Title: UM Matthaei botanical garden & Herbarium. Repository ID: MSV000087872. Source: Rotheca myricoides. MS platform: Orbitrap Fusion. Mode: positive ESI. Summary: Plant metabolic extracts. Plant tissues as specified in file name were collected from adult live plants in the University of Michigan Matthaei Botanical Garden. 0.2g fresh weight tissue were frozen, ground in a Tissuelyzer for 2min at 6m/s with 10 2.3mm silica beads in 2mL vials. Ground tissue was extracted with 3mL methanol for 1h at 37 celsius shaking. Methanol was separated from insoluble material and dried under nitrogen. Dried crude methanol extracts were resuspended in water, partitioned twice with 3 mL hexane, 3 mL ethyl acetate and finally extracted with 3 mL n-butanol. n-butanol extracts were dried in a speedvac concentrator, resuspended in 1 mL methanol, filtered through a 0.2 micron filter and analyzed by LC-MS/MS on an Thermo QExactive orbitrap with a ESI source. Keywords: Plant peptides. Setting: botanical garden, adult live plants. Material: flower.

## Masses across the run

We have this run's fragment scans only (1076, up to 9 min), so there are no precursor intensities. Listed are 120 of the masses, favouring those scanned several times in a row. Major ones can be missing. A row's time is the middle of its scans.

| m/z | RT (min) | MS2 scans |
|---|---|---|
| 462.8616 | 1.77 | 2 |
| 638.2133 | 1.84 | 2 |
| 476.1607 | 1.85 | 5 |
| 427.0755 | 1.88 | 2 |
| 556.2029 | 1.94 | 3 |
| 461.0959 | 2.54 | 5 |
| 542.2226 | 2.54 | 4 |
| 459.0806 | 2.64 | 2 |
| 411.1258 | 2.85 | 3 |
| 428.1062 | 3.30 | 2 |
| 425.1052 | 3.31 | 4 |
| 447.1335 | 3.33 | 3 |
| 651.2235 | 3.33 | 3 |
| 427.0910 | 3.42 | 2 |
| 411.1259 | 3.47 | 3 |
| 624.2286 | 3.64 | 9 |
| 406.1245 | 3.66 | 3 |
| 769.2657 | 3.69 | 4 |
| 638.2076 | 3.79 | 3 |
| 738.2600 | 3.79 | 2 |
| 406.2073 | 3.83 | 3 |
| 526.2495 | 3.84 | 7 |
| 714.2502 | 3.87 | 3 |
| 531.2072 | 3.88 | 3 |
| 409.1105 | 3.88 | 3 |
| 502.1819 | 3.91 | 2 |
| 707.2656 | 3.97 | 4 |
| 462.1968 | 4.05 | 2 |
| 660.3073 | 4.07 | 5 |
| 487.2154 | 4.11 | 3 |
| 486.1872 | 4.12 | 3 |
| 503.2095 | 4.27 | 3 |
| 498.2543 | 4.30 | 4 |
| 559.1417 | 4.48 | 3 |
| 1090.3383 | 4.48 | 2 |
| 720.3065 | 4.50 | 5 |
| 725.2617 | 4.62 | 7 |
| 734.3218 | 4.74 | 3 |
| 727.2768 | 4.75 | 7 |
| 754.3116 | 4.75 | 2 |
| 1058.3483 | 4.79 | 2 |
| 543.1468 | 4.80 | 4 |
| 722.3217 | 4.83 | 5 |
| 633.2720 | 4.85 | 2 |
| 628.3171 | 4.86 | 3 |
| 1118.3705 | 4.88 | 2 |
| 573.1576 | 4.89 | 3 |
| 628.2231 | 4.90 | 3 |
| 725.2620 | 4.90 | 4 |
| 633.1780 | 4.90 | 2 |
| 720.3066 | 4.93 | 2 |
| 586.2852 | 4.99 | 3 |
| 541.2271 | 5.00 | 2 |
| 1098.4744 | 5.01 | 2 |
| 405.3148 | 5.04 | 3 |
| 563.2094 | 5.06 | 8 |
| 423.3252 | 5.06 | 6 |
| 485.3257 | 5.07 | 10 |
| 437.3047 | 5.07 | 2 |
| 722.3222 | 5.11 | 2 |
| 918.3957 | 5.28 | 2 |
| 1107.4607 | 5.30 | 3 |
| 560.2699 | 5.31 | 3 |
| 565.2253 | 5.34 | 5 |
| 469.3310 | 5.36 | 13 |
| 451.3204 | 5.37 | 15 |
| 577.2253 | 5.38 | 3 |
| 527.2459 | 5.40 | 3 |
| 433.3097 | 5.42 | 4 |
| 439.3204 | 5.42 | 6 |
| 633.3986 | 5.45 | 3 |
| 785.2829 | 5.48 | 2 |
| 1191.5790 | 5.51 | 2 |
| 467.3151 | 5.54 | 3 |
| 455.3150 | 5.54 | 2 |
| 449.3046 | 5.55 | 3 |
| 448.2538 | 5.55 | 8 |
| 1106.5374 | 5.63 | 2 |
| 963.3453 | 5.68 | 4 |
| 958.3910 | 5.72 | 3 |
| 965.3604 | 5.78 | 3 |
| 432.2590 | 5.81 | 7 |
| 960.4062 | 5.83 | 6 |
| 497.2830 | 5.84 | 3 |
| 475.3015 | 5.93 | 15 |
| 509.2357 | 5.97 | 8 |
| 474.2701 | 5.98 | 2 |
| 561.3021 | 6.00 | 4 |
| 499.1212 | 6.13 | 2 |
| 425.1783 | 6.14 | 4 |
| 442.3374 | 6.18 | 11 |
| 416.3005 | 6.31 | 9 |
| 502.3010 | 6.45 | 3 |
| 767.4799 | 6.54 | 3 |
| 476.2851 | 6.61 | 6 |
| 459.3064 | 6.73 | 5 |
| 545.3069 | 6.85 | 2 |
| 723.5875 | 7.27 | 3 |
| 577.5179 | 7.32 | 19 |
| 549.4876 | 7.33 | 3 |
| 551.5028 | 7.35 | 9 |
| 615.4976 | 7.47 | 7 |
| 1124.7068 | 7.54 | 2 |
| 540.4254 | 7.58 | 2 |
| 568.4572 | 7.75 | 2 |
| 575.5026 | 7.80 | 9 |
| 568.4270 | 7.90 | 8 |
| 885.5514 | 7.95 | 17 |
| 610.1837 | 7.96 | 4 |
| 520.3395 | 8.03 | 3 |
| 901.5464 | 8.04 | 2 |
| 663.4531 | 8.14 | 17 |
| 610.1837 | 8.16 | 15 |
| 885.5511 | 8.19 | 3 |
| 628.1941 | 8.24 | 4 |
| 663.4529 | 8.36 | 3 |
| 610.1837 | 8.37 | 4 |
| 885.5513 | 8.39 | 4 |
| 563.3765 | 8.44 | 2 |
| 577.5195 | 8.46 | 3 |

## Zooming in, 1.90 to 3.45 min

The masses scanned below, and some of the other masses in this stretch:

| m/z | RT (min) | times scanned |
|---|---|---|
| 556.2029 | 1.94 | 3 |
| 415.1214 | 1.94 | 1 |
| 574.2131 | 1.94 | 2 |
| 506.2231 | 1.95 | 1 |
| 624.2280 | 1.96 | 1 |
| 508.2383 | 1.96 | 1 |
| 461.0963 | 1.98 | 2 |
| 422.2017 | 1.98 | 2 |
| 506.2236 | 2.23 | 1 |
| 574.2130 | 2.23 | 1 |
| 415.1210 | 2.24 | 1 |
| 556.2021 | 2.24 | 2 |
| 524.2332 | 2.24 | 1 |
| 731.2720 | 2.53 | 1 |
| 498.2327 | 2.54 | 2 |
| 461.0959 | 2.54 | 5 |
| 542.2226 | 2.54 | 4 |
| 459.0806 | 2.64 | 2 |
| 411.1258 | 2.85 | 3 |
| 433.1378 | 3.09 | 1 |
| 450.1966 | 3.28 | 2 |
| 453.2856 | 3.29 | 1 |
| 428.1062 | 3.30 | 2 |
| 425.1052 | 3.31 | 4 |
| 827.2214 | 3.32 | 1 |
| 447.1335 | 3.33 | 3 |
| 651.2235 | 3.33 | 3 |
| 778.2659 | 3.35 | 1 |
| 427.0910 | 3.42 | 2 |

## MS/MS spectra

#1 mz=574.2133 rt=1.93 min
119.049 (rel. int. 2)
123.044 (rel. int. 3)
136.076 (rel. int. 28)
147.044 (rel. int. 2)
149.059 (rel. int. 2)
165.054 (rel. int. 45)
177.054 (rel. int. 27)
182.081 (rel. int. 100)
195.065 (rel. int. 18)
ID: Best ion formula, uncertain: C25H36NO14+.

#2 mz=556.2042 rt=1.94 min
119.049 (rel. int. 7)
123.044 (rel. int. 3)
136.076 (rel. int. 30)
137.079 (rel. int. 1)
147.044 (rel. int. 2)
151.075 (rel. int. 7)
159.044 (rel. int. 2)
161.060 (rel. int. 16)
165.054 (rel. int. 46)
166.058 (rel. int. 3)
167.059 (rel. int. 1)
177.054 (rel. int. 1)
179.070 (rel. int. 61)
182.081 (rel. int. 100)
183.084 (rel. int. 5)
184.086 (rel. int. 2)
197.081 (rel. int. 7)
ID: Ion formula C25H34NO13+; adduct and structure open.

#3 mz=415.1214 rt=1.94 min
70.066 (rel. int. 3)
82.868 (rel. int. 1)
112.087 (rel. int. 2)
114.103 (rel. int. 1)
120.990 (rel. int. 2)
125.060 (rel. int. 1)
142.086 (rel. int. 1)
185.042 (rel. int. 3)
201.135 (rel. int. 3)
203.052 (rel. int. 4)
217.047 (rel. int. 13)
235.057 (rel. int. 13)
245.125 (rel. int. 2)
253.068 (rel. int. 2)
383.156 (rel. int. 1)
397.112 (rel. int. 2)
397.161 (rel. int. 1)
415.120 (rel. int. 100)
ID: Candidate ion formulas, none certain: C15H23N6O4S2+ 0.10. Precursor loses H2O to 397.112, C6H10O5 to 253.068, C6H12O6 to 235.057. Low-mass fragments fit 125.060 C7H9O2+, 114.103 C5H12N3+, 112.087 C5H10N3+, 70.066 C4H8N+.

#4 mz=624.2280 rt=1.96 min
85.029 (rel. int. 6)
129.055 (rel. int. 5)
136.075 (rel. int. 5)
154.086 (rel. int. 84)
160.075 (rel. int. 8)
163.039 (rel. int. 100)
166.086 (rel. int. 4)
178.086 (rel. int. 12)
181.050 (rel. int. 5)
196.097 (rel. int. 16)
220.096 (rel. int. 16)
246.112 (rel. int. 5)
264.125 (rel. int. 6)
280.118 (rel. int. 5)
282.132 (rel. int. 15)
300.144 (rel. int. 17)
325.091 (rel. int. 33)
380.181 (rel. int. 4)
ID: Likely formula C29H37NO14 ([M+H]+, ion C29H38NO14+).

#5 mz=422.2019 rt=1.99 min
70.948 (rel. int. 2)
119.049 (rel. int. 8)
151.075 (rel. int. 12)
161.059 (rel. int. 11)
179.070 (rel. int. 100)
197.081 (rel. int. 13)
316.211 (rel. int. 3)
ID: Likely formula C18H28O10 ([M+NH4]+, ion C18H32NO10+).

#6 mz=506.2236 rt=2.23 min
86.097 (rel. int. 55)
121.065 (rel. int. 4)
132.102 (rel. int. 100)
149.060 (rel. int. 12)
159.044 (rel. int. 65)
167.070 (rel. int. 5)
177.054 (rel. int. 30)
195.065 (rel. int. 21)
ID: Ion formula C22H36NO12+; adduct and structure open. Class: Prenol lipids.

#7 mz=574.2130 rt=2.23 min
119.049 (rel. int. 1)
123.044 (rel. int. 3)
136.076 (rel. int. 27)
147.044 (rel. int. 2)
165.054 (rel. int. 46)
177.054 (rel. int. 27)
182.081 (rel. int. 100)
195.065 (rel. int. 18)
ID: Best ion formula, uncertain: C25H36NO14+.

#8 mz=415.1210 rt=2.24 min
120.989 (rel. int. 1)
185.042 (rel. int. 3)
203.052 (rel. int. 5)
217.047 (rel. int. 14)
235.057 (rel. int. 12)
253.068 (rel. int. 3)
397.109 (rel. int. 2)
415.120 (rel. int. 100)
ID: Likely formula C16H24O11 ([M+Na]+, ion C16H24NaO11+). Class: Prenol lipids.
Chance of each structure for C16H24O11 [M+Na]+:
0.14 CC1(O)CCC2(O)C(C(=O)O)=COC(OC3OC(CO)C(O)C(O)C3O)C12
0.04 Shanzhiside, CC1(O)CC(O)C2C(C(=O)O)=COC(OC3OC(CO)C(O)C(O)C3O)C21
0.82 not listed

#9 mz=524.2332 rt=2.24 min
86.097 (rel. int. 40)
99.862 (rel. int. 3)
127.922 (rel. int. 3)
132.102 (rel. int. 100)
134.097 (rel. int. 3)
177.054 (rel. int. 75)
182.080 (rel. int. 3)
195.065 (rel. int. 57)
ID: Ion formula C22H38NO13+; adduct and structure open. This ion alone may not settle the call.

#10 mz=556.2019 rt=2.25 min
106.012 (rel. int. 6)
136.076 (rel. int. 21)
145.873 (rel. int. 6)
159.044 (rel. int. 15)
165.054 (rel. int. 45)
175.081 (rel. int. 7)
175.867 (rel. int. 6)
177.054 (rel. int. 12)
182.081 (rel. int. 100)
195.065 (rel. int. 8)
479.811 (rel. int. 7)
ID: Likely formula C25H33NO13 ([M+H]+, ion C25H34NO13+).

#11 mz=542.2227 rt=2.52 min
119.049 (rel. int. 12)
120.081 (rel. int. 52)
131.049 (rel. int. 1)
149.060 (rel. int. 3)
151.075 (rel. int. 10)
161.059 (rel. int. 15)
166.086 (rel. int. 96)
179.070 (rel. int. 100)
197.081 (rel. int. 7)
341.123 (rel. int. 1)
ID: Best ion formula, uncertain: C25H36NO12+.

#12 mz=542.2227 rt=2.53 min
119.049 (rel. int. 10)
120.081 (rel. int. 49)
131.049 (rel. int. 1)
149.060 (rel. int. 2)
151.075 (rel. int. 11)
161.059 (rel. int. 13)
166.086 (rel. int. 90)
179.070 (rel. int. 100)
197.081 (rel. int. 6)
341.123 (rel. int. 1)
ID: Best ion formula, uncertain: C25H36NO12+.

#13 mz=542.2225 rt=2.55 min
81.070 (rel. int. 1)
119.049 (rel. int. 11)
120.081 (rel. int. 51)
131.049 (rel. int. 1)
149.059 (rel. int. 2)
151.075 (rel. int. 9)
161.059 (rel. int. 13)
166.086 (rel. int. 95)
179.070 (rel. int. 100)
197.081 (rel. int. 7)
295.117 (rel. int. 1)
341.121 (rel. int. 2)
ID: Best ion formula, uncertain: C25H36NO12+.

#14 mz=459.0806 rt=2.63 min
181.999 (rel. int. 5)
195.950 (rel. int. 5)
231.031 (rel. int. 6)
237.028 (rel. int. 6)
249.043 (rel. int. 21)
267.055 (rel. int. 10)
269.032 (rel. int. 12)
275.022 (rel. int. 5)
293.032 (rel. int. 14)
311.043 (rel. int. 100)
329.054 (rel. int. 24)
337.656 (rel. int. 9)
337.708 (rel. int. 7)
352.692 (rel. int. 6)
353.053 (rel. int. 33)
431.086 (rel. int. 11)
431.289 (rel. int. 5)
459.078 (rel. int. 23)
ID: Reads as metal adduct ion.

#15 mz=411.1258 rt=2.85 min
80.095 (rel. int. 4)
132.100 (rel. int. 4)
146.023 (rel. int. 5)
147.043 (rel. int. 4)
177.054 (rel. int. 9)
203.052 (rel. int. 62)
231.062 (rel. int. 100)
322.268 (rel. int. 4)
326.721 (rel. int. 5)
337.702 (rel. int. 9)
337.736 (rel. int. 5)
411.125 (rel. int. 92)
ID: [M+Na]+ of C17H24O10; a weak lead is Geniposide, COC(=O)C1=COC(OC2OC(CO)C(O)C(O)C2O)C2C(CO)=CCC12 or something close to it.
Chance of each structure for C17H24O10 [M+Na]+:
0.17 Geniposide, COC(=O)C1=COC(OC2OC(CO)C(O)C(O)C2O)C2C(CO)=CCC12
0.04 COCC1=COC(OC2OC(CO)C(O)C(O)C2O)C2C1C(=O)C1OC12C
0.79 not listed

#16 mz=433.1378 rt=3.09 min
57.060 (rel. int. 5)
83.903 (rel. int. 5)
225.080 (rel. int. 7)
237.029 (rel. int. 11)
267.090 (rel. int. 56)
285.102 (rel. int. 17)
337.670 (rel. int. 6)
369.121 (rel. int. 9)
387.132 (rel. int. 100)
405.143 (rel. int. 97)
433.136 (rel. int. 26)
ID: Reads as metal adduct ion.

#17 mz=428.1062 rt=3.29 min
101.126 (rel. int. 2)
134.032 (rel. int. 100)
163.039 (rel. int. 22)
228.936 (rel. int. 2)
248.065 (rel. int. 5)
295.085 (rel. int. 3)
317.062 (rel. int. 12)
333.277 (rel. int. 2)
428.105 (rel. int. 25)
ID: Candidate ion formulas, none certain: C13H23N3O11P+ 0.10.

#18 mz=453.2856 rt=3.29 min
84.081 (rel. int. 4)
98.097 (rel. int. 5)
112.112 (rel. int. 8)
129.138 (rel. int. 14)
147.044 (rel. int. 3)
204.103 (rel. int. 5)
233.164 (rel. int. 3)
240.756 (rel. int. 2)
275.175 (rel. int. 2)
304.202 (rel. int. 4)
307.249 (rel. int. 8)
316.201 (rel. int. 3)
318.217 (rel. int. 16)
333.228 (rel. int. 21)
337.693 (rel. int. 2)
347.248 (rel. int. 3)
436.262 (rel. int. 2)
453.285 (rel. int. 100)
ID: Likely formula C26H36N4O3 ([M+H]+, ion C26H37N4O3+).

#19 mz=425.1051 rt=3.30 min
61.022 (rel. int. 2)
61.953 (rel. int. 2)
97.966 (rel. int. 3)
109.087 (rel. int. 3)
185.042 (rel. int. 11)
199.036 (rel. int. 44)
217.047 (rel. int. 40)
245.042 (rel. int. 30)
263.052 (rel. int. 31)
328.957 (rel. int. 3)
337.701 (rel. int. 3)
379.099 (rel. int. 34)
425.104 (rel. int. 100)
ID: Likely formula C17H22O11 ([M+Na]+, ion C17H22NaO11+). Class: Prenol lipids.
Chance of each structure for C17H22O11 [M+Na]+:
0.12 O=COCC1=CCC2C(C(=O)O)=COC(OC3OC(CO)C(O)C(O)C3O)C12 (in silico)
0.88 not listed

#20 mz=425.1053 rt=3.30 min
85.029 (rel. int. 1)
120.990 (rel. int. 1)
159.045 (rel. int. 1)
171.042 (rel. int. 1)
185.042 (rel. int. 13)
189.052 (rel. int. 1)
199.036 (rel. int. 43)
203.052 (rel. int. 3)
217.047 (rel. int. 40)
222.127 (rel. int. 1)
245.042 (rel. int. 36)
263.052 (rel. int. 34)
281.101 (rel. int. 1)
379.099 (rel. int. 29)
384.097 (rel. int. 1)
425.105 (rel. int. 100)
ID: Level 3: related to the [M+Na]+ ion of Geniposide, COC(=O)C1=COC(OC2OC(CO)C(O)C(O)C2O)C2C(CO)=CCC12, with +O -H2 (+13.9793 Da). That gives C17H22O11 ([M+Na]+). The formula is firmer than the structure.

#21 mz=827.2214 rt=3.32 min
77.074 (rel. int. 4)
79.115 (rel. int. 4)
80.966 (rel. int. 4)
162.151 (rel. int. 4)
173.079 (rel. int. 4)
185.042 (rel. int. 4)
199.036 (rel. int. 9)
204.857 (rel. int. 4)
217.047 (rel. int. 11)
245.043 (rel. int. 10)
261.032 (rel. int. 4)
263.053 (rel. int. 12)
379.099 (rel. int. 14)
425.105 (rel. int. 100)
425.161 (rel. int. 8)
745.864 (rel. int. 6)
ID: Comes out with scan 19, and together they fit one molecule, C17H22O11, as [M+Na]+ there and [2M+Na]+ here. So this ion is probably C34H44NaO22+.

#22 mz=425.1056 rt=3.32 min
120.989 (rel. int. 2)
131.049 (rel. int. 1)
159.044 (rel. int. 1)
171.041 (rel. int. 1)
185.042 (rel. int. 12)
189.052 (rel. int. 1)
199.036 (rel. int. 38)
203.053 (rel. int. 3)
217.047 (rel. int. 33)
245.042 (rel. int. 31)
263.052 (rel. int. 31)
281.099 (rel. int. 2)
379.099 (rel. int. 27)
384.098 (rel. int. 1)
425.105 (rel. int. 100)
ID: Level 3: related to the [M+Na]+ ion of Geniposide, COC(=O)C1=COC(OC2OC(CO)C(O)C(O)C2O)C2C(CO)=CCC12, with +O -H2 (+13.9793 Da). Ion C17H22NaO11+, neutral C17H22O11. The formula is firmer than the structure.

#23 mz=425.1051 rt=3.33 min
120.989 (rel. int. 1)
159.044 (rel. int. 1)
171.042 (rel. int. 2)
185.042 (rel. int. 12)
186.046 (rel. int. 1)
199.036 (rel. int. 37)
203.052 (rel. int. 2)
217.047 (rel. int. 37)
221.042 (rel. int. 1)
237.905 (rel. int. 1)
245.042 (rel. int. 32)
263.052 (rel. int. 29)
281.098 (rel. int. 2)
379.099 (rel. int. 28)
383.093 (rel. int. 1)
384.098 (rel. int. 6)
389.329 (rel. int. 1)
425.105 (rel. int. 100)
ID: Ion formula C17H22NaO11+; adduct and structure open. Class: Prenol lipids.

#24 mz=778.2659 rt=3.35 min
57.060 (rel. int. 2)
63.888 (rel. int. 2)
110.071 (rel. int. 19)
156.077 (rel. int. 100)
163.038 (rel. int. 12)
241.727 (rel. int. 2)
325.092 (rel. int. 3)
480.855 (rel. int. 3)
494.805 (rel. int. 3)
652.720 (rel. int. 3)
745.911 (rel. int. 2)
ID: Low-mass fragments fit 156.077 C6H10N3O2+, 110.071 C5H8N3+.

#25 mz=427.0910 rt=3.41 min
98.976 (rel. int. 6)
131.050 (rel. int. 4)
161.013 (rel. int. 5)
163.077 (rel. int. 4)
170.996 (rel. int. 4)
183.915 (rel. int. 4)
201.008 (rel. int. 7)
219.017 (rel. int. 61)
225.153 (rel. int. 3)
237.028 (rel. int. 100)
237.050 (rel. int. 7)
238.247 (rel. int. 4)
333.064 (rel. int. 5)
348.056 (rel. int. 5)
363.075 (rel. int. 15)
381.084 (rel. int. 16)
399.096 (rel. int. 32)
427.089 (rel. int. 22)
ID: Reads as metal adduct ion.

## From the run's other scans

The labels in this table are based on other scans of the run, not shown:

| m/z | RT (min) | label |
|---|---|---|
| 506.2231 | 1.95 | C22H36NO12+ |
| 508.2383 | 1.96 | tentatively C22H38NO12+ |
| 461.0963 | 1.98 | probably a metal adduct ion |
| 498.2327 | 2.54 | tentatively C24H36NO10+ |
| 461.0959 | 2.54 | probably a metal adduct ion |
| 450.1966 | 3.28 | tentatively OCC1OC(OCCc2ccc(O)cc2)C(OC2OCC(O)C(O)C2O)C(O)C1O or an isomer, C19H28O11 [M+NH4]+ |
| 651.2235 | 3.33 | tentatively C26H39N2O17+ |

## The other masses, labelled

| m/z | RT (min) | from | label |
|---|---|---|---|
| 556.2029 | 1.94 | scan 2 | C25H34NO13+ |
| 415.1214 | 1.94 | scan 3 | not assigned |
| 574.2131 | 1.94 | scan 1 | tentatively C25H36NO14+ |
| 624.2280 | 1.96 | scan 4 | probably C29H37NO14 [M+H]+ |
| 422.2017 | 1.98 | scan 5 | probably C18H28O10 [M+NH4]+ |
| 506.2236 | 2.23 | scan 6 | C22H36NO12+ |
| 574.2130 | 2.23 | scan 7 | tentatively C25H36NO14+ |
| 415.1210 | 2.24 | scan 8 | probably C16H24O11 [M+Na]+ |
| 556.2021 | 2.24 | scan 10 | probably C25H33NO13 [M+H]+ |
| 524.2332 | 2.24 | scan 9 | probably C22H38NO13+ |
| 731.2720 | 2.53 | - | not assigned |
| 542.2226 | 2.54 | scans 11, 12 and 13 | tentatively C25H36NO12+ |
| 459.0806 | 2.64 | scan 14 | probably a metal adduct ion |
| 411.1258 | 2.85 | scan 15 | tentatively Geniposide or an isomer, C17H24O10 [M+Na]+ |
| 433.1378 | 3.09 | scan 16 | probably a metal adduct ion |
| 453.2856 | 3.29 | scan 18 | probably C26H36N4O3 [M+H]+ |
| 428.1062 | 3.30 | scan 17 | not assigned |
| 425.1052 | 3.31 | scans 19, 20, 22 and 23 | probably C17H22O11 [M+Na]+ |
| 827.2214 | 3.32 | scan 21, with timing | probably [2M+Na]+ of the molecule that gives 425.1052 (C17H22O11) |
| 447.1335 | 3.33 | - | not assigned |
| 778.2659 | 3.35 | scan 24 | not assigned |
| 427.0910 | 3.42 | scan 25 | probably a metal adduct ion |

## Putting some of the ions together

- At 3.31 min, 2 masses probably come from one molecule, C17H22O11: 425.1052 [M+Na]+ and 827.2214 [2M+Na]+.